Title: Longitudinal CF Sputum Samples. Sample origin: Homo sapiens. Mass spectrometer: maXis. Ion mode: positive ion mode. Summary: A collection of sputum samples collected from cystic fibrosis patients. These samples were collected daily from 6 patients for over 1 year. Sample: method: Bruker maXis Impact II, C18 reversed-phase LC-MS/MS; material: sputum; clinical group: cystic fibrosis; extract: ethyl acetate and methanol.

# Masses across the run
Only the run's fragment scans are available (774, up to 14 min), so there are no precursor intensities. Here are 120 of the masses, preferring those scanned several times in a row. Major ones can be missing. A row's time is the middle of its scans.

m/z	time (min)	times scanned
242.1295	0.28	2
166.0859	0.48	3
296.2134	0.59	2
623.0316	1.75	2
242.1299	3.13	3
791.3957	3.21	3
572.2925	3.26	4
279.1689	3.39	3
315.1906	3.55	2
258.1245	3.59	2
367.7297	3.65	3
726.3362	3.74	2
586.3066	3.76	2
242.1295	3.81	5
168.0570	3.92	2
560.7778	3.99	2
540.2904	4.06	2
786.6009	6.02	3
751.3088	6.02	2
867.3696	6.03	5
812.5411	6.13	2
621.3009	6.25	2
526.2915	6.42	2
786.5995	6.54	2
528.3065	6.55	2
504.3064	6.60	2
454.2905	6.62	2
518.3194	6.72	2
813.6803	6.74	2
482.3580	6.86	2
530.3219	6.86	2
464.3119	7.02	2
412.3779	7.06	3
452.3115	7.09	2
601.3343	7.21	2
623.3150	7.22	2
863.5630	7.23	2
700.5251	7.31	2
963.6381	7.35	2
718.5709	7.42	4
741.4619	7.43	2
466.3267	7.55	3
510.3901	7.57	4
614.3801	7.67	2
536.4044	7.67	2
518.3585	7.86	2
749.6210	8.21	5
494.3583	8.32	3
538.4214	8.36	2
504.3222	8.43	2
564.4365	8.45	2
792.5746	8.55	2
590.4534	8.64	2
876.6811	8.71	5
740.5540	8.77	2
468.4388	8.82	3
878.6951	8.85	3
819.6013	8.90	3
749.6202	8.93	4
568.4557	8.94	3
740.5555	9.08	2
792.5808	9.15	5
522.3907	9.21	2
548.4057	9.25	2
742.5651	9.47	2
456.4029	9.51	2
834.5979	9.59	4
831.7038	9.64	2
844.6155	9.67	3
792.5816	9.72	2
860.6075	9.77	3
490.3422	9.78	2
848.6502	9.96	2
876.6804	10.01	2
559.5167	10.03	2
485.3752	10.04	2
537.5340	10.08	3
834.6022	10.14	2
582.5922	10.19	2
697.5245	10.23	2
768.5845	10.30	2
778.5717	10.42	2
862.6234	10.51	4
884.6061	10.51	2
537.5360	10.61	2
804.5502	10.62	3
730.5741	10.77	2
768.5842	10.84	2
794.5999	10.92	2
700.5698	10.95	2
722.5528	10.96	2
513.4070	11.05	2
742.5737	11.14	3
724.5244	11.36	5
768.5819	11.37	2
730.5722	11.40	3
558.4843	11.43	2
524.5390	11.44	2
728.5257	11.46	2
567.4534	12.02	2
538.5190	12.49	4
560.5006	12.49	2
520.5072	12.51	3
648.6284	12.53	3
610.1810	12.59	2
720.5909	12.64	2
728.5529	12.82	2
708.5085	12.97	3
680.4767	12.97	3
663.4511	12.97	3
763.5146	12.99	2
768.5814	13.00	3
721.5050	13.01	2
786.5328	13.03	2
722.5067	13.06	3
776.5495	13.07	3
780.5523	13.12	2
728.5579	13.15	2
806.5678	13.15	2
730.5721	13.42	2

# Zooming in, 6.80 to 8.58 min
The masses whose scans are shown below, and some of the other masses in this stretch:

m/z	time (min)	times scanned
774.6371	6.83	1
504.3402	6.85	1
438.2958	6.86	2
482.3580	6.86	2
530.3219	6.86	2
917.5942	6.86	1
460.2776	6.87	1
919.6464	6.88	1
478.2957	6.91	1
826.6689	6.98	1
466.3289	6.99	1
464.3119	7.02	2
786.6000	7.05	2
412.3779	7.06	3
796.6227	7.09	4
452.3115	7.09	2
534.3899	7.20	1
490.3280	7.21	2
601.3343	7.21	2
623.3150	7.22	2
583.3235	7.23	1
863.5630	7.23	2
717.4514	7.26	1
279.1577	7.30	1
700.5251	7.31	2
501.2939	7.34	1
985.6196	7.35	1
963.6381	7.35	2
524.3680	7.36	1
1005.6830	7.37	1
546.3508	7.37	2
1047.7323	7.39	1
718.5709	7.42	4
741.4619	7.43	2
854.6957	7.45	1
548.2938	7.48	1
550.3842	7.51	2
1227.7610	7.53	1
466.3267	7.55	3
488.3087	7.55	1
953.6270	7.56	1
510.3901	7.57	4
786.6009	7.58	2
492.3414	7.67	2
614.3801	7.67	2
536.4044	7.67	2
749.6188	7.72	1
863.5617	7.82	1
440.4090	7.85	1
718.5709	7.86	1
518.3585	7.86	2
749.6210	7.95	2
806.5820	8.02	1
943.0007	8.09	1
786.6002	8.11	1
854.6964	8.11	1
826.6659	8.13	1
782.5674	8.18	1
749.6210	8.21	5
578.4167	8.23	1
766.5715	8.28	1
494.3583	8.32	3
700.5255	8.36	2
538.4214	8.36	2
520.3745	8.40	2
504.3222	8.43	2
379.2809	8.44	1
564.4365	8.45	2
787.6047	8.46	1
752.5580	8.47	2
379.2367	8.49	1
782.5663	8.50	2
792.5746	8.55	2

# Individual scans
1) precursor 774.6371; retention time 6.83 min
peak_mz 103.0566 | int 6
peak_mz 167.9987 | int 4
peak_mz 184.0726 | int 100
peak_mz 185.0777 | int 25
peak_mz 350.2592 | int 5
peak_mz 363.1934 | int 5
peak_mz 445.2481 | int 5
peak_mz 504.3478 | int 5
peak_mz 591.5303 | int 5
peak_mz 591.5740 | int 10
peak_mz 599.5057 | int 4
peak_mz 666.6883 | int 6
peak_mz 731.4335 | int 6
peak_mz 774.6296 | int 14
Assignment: ether phosphatidylcholine; PC O-36:1; C44H88NO7P; [M+H]+.
Peaks: 591.5303 C38H71O4+ | 774.6296 C44H89NO7P+ (precursor)

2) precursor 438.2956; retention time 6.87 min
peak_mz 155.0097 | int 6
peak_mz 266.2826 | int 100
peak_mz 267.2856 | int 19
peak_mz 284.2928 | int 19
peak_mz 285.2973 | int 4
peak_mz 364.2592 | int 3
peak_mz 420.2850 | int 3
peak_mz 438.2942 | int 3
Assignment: [M+H]+ of LPE O-16:1, C21H44NO6P; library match, given at the level the spectrum supports. Double-bond position and branching are not determined.
Peaks: 155.0097 C3H8O5P+ | 266.2826 C18H36N+ | 284.2928 C18H38NO+ | 364.2592 C18H39NO4P+ loss of C3H6O2 | 420.2850 C21H43NO5P+ loss of H2O | 438.2942 C21H45NO6P+ (precursor)

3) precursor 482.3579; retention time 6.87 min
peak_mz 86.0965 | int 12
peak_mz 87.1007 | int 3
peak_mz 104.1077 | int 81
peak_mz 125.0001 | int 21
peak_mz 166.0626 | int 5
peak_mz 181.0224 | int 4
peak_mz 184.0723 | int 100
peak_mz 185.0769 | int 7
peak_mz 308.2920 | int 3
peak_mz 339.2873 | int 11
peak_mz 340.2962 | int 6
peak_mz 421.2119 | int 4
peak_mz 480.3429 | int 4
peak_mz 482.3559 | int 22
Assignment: [M+H]+ of C24H52NO6P. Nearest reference: LPC O-16:0; the fit is partial. Belongs to ether lysophosphatidylcholine.
Peaks: 86.0965 C5H12N+ | 104.1077 C5H14NO+ | 125.0001 C2H6O4P+ | 166.0626 C5H13NO3P+ | 482.3559 C24H53NO6P+ (precursor)

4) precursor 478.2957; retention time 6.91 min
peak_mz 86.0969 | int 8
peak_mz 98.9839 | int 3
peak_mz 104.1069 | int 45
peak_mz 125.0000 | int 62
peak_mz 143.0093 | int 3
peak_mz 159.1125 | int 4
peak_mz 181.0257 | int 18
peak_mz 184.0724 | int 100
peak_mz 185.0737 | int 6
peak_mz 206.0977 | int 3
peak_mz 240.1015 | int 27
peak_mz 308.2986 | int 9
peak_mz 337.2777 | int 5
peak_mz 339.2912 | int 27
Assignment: Low-mass fragments fit 104.1069 C5H14NO+, 86.0969 C5H12N+.

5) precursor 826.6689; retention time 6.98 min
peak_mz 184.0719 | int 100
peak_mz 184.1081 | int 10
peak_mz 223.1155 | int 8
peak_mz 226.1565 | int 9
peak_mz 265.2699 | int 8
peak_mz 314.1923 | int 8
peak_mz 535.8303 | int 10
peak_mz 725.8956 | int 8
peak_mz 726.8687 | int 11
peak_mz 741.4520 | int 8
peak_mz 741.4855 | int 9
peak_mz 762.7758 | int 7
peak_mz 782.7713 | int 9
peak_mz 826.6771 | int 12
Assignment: ether phosphatidylcholine; PC O-40:3; C48H92NO7P; [M+H]+. Sum composition; the individual chains are not resolved.
Peaks: 226.1565 C9H25NO3P+

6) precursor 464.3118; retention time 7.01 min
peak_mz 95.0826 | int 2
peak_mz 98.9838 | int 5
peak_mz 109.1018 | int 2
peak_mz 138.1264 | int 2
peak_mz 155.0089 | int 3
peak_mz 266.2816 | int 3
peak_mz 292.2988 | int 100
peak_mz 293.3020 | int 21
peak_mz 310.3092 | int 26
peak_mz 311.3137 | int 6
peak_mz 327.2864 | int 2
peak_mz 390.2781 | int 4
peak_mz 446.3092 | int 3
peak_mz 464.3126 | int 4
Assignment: LPE O-18:2, C23H46NO6P, [M+H]+ (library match).
Peaks: 292.2988 C20H38N+ | 310.3092 C20H40NO+ | 390.2781 C20H41NO4P+ loss of C3H6O2 | 464.3126 C23H47NO6P+ (precursor)

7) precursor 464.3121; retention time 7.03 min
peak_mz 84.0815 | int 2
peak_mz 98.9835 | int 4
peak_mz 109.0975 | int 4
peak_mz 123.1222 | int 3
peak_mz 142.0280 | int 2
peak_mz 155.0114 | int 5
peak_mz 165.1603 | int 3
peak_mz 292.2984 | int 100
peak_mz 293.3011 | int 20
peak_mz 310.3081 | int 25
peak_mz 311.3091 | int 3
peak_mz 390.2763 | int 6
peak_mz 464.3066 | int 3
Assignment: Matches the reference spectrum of LPE O-18:2: C23H46NO6P, ion [M+H]+. Double-bond position and branching are not determined.
Peaks: 292.2984 C20H38N+ | 390.2763 C20H41NO4P+ loss of C3H6O2

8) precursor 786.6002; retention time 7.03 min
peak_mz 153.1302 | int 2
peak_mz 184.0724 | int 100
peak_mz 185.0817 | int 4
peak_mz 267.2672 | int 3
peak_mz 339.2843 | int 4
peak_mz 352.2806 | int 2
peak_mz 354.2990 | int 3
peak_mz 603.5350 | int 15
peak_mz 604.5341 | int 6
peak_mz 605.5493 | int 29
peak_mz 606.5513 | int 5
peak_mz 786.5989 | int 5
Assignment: Fragments are those of a phosphatidylcholine. Mass fits PC 36:2, C44H84NO8P, as [M+H]+.
Peaks: 603.5350 C39H71O4+ | 605.5493 C39H73O4+ | 786.5989 C44H85NO8P+ (precursor)

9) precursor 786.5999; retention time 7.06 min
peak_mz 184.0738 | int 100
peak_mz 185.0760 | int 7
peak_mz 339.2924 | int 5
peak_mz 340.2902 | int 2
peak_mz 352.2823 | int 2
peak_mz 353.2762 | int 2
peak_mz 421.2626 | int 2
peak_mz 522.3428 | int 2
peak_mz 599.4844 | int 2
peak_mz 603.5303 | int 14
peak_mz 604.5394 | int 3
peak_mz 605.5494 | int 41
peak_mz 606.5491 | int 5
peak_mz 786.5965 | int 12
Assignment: phosphatidylcholine; PC 36:2; C44H84NO8P; [M+H]+.
Peaks: 603.5303 C39H71O4+ | 605.5494 C39H73O4+ | 786.5965 C44H85NO8P+ (precursor)

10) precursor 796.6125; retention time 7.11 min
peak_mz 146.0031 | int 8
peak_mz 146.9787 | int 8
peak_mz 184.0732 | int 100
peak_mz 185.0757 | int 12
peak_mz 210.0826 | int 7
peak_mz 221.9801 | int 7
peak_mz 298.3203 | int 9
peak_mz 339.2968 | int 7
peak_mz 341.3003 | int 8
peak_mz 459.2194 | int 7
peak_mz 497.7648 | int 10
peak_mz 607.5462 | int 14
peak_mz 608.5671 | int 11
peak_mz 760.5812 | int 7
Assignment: Best ion formula, uncertain: C44H88NNaO7P+. This ion alone may not settle the call.
Peaks: 607.5462 C42H71O2+

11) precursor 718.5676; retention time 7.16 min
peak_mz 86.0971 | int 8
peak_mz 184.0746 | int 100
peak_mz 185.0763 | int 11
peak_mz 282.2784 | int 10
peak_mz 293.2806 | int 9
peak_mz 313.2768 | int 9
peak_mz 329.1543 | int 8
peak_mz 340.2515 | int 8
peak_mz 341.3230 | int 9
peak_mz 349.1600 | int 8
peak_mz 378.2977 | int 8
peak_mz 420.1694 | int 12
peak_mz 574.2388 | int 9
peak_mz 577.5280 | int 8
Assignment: Lipid: PC O-32:1 (C40H80NO7P, [M+H]+).
Peaks: 86.0971 C5H12N+ | 282.2784 C18H36NO+ | 577.5280 C34H74O4P+

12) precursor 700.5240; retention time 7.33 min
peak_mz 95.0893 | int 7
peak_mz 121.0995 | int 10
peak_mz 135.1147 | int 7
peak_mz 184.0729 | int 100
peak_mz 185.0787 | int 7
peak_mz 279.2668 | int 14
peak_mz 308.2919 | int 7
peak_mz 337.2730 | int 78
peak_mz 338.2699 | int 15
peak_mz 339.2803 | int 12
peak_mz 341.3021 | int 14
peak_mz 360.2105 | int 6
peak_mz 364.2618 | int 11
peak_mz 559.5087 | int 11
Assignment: Best ion formula, uncertain: C39H75NO7P+.
Peaks: 279.2668 C19H35O+ | 337.2730 C21H37O3+ | 338.2699 C20H36NO3+ | 559.5087 C37H67O3+

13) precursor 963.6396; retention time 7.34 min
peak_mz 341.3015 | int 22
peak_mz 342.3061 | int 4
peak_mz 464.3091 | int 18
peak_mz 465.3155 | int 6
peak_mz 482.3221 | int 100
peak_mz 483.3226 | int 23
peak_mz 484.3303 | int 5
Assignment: The ion is C46H97N2O14P2+. Likely class: Glycerophospholipids.
Peaks: 482.3221 C23H49NO7P+

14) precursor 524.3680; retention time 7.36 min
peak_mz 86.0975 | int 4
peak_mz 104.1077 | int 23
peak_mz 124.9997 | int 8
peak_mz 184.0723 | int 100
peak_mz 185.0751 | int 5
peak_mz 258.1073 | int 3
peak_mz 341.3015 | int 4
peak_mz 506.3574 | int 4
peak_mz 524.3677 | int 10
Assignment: LPC 18:0, C26H54NO7P, [M+H]+; lysophosphatidylcholine by its class-specific fragments.
Peaks: 104.1077 C5H14NO+ | 124.9997 C2H6O4P+ | 506.3574 C26H53NO6P+ loss of H2O | 524.3677 C26H55NO7P+ (precursor)

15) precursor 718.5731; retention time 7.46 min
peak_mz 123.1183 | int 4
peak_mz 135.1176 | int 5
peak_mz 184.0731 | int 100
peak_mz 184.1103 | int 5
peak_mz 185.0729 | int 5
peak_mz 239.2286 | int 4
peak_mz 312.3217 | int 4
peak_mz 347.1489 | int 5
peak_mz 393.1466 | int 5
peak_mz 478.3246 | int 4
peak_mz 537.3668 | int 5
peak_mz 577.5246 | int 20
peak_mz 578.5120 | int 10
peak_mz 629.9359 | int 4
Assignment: Level 3: PC O-32:1 | C40H80NO7P | [M+H]+. Only the total of carbons and double bonds is known.
Peaks: 184.1103 C6H19NO3P+ | 578.5120 C36H68NO4+

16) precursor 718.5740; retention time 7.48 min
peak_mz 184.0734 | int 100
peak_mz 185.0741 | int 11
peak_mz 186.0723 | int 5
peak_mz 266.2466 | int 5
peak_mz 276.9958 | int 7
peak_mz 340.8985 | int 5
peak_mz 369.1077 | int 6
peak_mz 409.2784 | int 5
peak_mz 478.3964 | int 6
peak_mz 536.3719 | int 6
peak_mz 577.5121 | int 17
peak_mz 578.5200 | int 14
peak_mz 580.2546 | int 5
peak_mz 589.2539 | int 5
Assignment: Lipid: PC O-32:1 (C40H80NO7P, [M+H]+).
Peaks: 266.2466 C17H32NO+ | 536.3719 C27H55NO7P+

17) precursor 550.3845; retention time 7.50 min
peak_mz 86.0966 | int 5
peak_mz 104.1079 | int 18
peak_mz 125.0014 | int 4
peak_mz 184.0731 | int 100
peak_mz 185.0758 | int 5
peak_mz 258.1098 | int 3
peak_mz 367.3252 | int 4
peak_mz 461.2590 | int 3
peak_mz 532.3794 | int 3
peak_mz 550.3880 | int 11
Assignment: LPC 20:1, C28H56NO7P, [M+H]+; lysophosphatidylcholine by its class-specific fragments.
Peaks: 86.0966 C5H12N+ | 550.3880 C28H57NO7P+ (precursor)

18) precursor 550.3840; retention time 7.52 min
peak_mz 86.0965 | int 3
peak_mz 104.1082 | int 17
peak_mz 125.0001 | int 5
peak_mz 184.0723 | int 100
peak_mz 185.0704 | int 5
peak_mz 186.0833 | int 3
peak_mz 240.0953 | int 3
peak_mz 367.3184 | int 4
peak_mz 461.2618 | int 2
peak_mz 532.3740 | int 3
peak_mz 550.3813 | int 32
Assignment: Lipid: LPC 20:1 (C28H56NO7P, [M+H]+).
Peaks: 125.0001 C2H6O4P+ | 367.3184 C23H43O3+ | 550.3813 C28H57NO7P+ (precursor)

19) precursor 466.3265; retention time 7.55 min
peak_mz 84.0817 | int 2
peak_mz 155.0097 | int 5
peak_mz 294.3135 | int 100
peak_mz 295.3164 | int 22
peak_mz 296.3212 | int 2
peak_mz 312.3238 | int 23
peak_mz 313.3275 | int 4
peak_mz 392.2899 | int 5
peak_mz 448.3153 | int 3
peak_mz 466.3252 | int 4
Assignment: The ion is C23H49NO6P+.
Peaks: 155.0097 C3H8O5P+ | 294.3135 C20H40N+ | 392.2899 C20H43NO4P+ loss of C3H6O2 | 466.3252 C23H49NO6P+ (precursor)

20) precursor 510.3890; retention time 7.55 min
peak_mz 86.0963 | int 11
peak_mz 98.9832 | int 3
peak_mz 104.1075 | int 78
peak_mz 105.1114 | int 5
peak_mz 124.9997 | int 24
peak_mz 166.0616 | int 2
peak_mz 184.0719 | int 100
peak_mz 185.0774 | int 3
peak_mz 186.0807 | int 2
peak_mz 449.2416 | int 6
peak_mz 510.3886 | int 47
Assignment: C26H56NO6P, seen as [M+H]+: LPC O-18:0.
Peaks: 86.0963 C5H12N+ | 104.1075 C5H14NO+ | 124.9997 C2H6O4P+ | 510.3886 C26H57NO6P+ (precursor)

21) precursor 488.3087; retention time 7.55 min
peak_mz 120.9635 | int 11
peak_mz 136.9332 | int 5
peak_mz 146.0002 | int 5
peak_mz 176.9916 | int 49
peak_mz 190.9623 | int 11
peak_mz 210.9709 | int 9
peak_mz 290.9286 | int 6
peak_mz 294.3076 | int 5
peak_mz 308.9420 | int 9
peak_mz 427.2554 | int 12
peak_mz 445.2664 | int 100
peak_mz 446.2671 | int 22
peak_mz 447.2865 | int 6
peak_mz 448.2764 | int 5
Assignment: A weak lead: LPE O-18:1, C23H48NO6P, [M+Na]+. A better scan would help confirm this.
Peaks: 146.0002 C4H5NO3P+ | 176.9916 C3H7NaO5P+ | 427.2554 C21H41NaO5P+ loss of C2H7NO | 445.2664 C21H43NaO6P+ loss of C2H5N | 447.2865 C23H44O6P+

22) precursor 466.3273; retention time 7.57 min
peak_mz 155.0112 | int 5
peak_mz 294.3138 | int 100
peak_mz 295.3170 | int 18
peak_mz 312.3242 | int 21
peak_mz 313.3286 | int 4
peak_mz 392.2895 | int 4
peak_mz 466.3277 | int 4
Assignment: Elutes with scan 21, and the two masses fit one molecule, C23H48NO6P, as [M+Na]+ there and [M+H]+ here. That would make the ion C23H49NO6P+.
Peaks: 294.3138 C20H40N+ | 312.3242 C20H42NO+ | 466.3277 C23H49NO6P+ (precursor)

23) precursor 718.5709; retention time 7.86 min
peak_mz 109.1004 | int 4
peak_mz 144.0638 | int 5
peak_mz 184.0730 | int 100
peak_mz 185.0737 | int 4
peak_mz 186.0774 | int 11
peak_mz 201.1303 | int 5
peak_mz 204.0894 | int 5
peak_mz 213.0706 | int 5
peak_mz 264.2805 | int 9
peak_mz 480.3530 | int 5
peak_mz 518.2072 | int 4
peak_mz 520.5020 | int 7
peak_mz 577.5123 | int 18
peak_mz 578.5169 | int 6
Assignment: ether phosphatidylcholine; PC O-32:1; C40H80NO7P; [M+H]+. Only the total of carbons and double bonds is known.

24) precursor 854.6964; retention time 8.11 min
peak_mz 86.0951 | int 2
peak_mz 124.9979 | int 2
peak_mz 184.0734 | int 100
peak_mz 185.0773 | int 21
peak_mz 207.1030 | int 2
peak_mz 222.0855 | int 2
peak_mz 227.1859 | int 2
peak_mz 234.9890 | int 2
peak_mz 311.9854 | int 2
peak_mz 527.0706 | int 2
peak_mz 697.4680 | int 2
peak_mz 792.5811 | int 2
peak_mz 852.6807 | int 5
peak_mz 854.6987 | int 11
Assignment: Lipid: PC O-42:3 (C50H96NO7P, [M+H]+).

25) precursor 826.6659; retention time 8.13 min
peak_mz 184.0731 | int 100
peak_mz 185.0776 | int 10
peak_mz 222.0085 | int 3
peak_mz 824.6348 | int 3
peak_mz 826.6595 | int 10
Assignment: ether phosphatidylcholine; PC O-40:3; C48H92NO7P; [M+H]+.

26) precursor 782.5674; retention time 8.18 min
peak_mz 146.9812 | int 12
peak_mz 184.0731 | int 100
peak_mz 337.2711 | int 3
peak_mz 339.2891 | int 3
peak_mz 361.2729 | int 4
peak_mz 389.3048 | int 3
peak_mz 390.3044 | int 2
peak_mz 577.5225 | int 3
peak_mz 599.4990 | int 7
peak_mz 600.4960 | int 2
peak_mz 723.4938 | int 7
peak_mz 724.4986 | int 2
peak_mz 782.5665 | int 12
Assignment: The ion is C42H82NNaO8P+. Likely class: Glycerophospholipids.
Peaks: 146.9812 C2H5NaO4P+ | 361.2729 C23H37O3+ | 723.4938 C39H73NaO8P+ loss of C3H9N | 782.5665 C42H82NNaO8P+ (precursor)

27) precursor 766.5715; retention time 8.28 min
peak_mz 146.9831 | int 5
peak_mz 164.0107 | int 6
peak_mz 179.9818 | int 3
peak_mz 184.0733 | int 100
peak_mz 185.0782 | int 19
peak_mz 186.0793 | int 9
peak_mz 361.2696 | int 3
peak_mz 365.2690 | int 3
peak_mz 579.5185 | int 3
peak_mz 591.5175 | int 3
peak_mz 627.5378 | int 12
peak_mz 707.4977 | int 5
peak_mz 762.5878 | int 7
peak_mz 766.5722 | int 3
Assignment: The ion is C44H81NO7P+. Likely class: Glycerophospholipids. A better scan would help confirm this.
Peaks: 146.9831 C4H4O4P+ | 164.0107 C4H7NO4P+ | 707.4977 C41H72O7P+ loss of C3H9N | 766.5722 C44H81NO7P+ (precursor)

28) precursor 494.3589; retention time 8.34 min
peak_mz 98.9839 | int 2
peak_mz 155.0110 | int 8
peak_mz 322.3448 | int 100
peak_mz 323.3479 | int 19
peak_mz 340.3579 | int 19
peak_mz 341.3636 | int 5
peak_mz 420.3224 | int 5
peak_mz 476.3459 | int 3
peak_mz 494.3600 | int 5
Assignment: [M+H]+ of LPE O-20:1, C25H52NO6P; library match, given at the level the spectrum supports. Class: ether lysophosphatidylethanolamine.
Peaks: 155.0110 C3H8O5P+ | 322.3448 C22H44N+ | 340.3579 C22H46NO+ | 420.3224 C22H47NO4P+ loss of C3H6O2 | 494.3600 C25H53NO6P+ (precursor)

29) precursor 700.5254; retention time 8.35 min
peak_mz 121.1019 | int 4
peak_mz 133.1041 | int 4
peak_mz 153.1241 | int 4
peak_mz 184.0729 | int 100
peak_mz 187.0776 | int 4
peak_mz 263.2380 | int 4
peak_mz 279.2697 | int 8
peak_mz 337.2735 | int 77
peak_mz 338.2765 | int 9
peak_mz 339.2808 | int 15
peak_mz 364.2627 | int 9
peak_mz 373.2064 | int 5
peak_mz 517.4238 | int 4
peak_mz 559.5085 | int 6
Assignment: The ion is C39H75NO7P+. Likely class: Glycerophospholipids.
Peaks: 263.2380 C18H31O+ | 337.2735 C21H37O3+ | 364.2627 C25H34NO+ | 559.5085 C37H67O3+

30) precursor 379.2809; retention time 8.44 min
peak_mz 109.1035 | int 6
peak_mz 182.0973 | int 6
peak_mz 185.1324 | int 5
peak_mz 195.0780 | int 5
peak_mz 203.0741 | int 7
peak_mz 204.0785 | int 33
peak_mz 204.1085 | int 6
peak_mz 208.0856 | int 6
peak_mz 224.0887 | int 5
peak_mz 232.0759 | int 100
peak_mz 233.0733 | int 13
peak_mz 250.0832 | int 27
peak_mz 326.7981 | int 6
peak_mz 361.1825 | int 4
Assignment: The ion is C21H40NaO4+. This ion alone may not settle the call. Much of the strong signal is not assigned to this ion.

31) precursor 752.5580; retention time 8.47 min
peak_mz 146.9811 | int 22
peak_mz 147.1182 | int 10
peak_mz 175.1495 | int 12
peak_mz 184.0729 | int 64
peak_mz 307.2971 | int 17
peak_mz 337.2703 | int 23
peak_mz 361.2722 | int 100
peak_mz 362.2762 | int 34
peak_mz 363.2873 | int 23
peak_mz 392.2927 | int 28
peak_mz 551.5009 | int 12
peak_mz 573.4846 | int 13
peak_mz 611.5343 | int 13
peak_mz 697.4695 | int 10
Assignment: The ion is C43H79NO7P+. Likely class: Glycerophospholipids.
Peaks: 361.2722 C23H37O3+ | 363.2873 C23H39O3+ | 551.5009 C35H67O4+ | 573.4846 C37H65O4+

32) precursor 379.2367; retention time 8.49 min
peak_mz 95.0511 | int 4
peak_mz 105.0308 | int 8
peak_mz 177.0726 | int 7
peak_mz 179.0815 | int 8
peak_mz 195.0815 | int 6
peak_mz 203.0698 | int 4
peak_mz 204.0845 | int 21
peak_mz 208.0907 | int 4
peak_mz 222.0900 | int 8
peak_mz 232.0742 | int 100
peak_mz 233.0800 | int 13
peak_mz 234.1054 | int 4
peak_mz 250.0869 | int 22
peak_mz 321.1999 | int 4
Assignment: The ion is C24H31N2O2+. This ion alone may not settle the call. Much of the strong signal is not assigned to this ion.

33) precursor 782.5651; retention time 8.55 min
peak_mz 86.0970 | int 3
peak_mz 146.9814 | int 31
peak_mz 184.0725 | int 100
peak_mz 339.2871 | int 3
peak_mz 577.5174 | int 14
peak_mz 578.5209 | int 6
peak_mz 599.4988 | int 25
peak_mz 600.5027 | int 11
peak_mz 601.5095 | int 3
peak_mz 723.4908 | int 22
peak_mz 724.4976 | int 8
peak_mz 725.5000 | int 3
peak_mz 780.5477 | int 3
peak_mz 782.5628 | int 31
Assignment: The ion is C42H82NNaO8P+.
Peaks: 146.9814 C2H5NaO4P+ | 599.4988 C37H68NaO4+ | 723.4908 C39H73NaO8P+ loss of C3H9N | 782.5628 C42H82NNaO8P+ (precursor)

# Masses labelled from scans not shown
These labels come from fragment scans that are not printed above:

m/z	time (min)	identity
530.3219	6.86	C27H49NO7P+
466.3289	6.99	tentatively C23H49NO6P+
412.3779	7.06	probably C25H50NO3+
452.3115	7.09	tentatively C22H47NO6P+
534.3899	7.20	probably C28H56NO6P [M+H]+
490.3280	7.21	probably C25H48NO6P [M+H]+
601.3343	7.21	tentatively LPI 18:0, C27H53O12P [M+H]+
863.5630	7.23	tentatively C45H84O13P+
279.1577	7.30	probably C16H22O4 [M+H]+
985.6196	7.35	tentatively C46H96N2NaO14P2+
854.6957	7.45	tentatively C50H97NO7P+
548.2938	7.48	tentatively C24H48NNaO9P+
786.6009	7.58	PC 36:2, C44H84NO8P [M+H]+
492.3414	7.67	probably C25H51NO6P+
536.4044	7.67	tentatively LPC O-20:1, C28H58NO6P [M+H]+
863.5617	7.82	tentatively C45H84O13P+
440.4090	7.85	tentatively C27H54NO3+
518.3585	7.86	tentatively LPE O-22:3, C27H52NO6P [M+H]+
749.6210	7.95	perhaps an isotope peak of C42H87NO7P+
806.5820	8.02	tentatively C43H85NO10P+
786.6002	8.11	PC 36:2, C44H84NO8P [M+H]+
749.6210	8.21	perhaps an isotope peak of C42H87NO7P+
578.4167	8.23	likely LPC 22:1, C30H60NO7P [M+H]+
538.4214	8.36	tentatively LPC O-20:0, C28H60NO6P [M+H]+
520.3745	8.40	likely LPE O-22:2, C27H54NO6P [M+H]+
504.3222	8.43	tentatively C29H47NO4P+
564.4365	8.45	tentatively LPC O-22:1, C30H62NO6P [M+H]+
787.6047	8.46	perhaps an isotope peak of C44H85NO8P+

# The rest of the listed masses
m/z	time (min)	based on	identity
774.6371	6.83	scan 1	PC O-36:1, C44H88NO7P [M+H]+
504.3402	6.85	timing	probably [M+Na]+ of the molecule that gives 482.3580 (tentatively LPC O-16:0 or an isomer)
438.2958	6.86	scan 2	putatively LPE O-16:1, C21H44NO6P [M+H]+
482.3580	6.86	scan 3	tentatively LPC O-16:0 or an isomer, C24H52NO6P [M+H]+
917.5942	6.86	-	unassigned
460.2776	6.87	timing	probably [M+Na]+ of the molecule that gives 438.2958 (putatively LPE O-16:1)
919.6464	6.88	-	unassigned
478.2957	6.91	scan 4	unassigned
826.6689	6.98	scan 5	PC O-40:3, C48H92NO7P [M+H]+
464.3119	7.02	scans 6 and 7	putatively LPE O-18:2, C23H46NO6P [M+H]+
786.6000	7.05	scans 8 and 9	PC 36:2, C44H84NO8P [M+H]+
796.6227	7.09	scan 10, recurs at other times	tentatively C44H88NNaO7P+ (perhaps background, or a peak's tail)
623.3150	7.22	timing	probably [M+Na]+ of the molecule that gives 601.3343 (tentatively LPI 18:0)
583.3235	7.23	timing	probably [M+H-H2O]+ of the molecule that gives 601.3343 (tentatively LPI 18:0)
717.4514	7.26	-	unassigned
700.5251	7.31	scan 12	tentatively C39H75NO7P+
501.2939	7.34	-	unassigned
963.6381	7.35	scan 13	C46H97N2O14P2+
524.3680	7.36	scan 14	LPC 18:0, C26H54NO7P [M+H]+
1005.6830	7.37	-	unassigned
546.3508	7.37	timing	probably [M+Na]+ of the molecule that gives 524.3680 (LPC 18:0)
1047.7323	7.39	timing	probably [2M+H]+ of the molecule that gives 524.3680 (LPC 18:0)
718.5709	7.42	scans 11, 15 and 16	PC O-32:1, C40H80NO7P [M+H]+
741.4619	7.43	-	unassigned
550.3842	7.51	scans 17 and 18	LPC 20:1, C28H56NO7P [M+H]+
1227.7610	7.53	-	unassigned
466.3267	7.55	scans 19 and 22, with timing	probably [M+H]+ of the molecule that gives 488.3087 (tentatively LPE O-18:1)
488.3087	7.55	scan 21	tentatively LPE O-18:1, C23H48NO6P [M+Na]+
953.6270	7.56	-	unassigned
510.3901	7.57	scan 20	putatively LPC O-18:0, C26H56NO6P [M+H]+
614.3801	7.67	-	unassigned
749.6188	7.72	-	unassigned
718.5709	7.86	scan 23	PC O-32:1, C40H80NO7P [M+H]+
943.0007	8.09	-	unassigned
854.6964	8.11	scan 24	PC O-42:3, C50H96NO7P [M+H]+
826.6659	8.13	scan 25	PC O-40:3, C48H92NO7P [M+H]+
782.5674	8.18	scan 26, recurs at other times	C42H82NNaO8P+ (perhaps background, or a peak's tail)
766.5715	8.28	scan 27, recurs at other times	probably C44H81NO7P+ (perhaps background, or a peak's tail)
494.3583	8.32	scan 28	putatively LPE O-20:1, C25H52NO6P [M+H]+
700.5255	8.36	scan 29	C39H75NO7P+
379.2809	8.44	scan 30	probably C21H40NaO4+ (the spectrum may be mixed)
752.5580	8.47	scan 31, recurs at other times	C43H79NO7P+ (perhaps background, or a peak's tail)
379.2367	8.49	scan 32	probably C24H31N2O2+ (the spectrum may be mixed)
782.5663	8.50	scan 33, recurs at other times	C42H82NNaO8P+ (perhaps background, or a peak's tail)
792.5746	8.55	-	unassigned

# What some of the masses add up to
- At 6.86 min, 2 masses probably come from one molecule, putatively LPE O-16:1 (C21H44NO6P): 438.2958 [M+H]+ and 460.2776 [M+Na]+.
- At 6.86 min, 2 masses probably come from one molecule, tentatively LPC O-16:0 or an isomer (C24H52NO6P): 482.3580 [M+H]+ and 504.3402 [M+Na]+.
- At 7.21 min, 3 masses probably come from one molecule, tentatively LPI 18:0 (C27H53O12P): 601.3343 [M+H]+, 623.3150 [M+Na]+ and 583.3235 [M+H-H2O]+.
- At 7.36 min, 3 masses probably come from one molecule, LPC 18:0 (C26H54NO7P): 524.3680 [M+H]+, 546.3508 [M+Na]+ and 1047.7323 [2M+H]+.
- At 7.55 min, 2 masses probably come from one molecule, tentatively LPE O-18:1 (C23H48NO6P): 488.3087 [M+Na]+ and 466.3267 [M+H]+.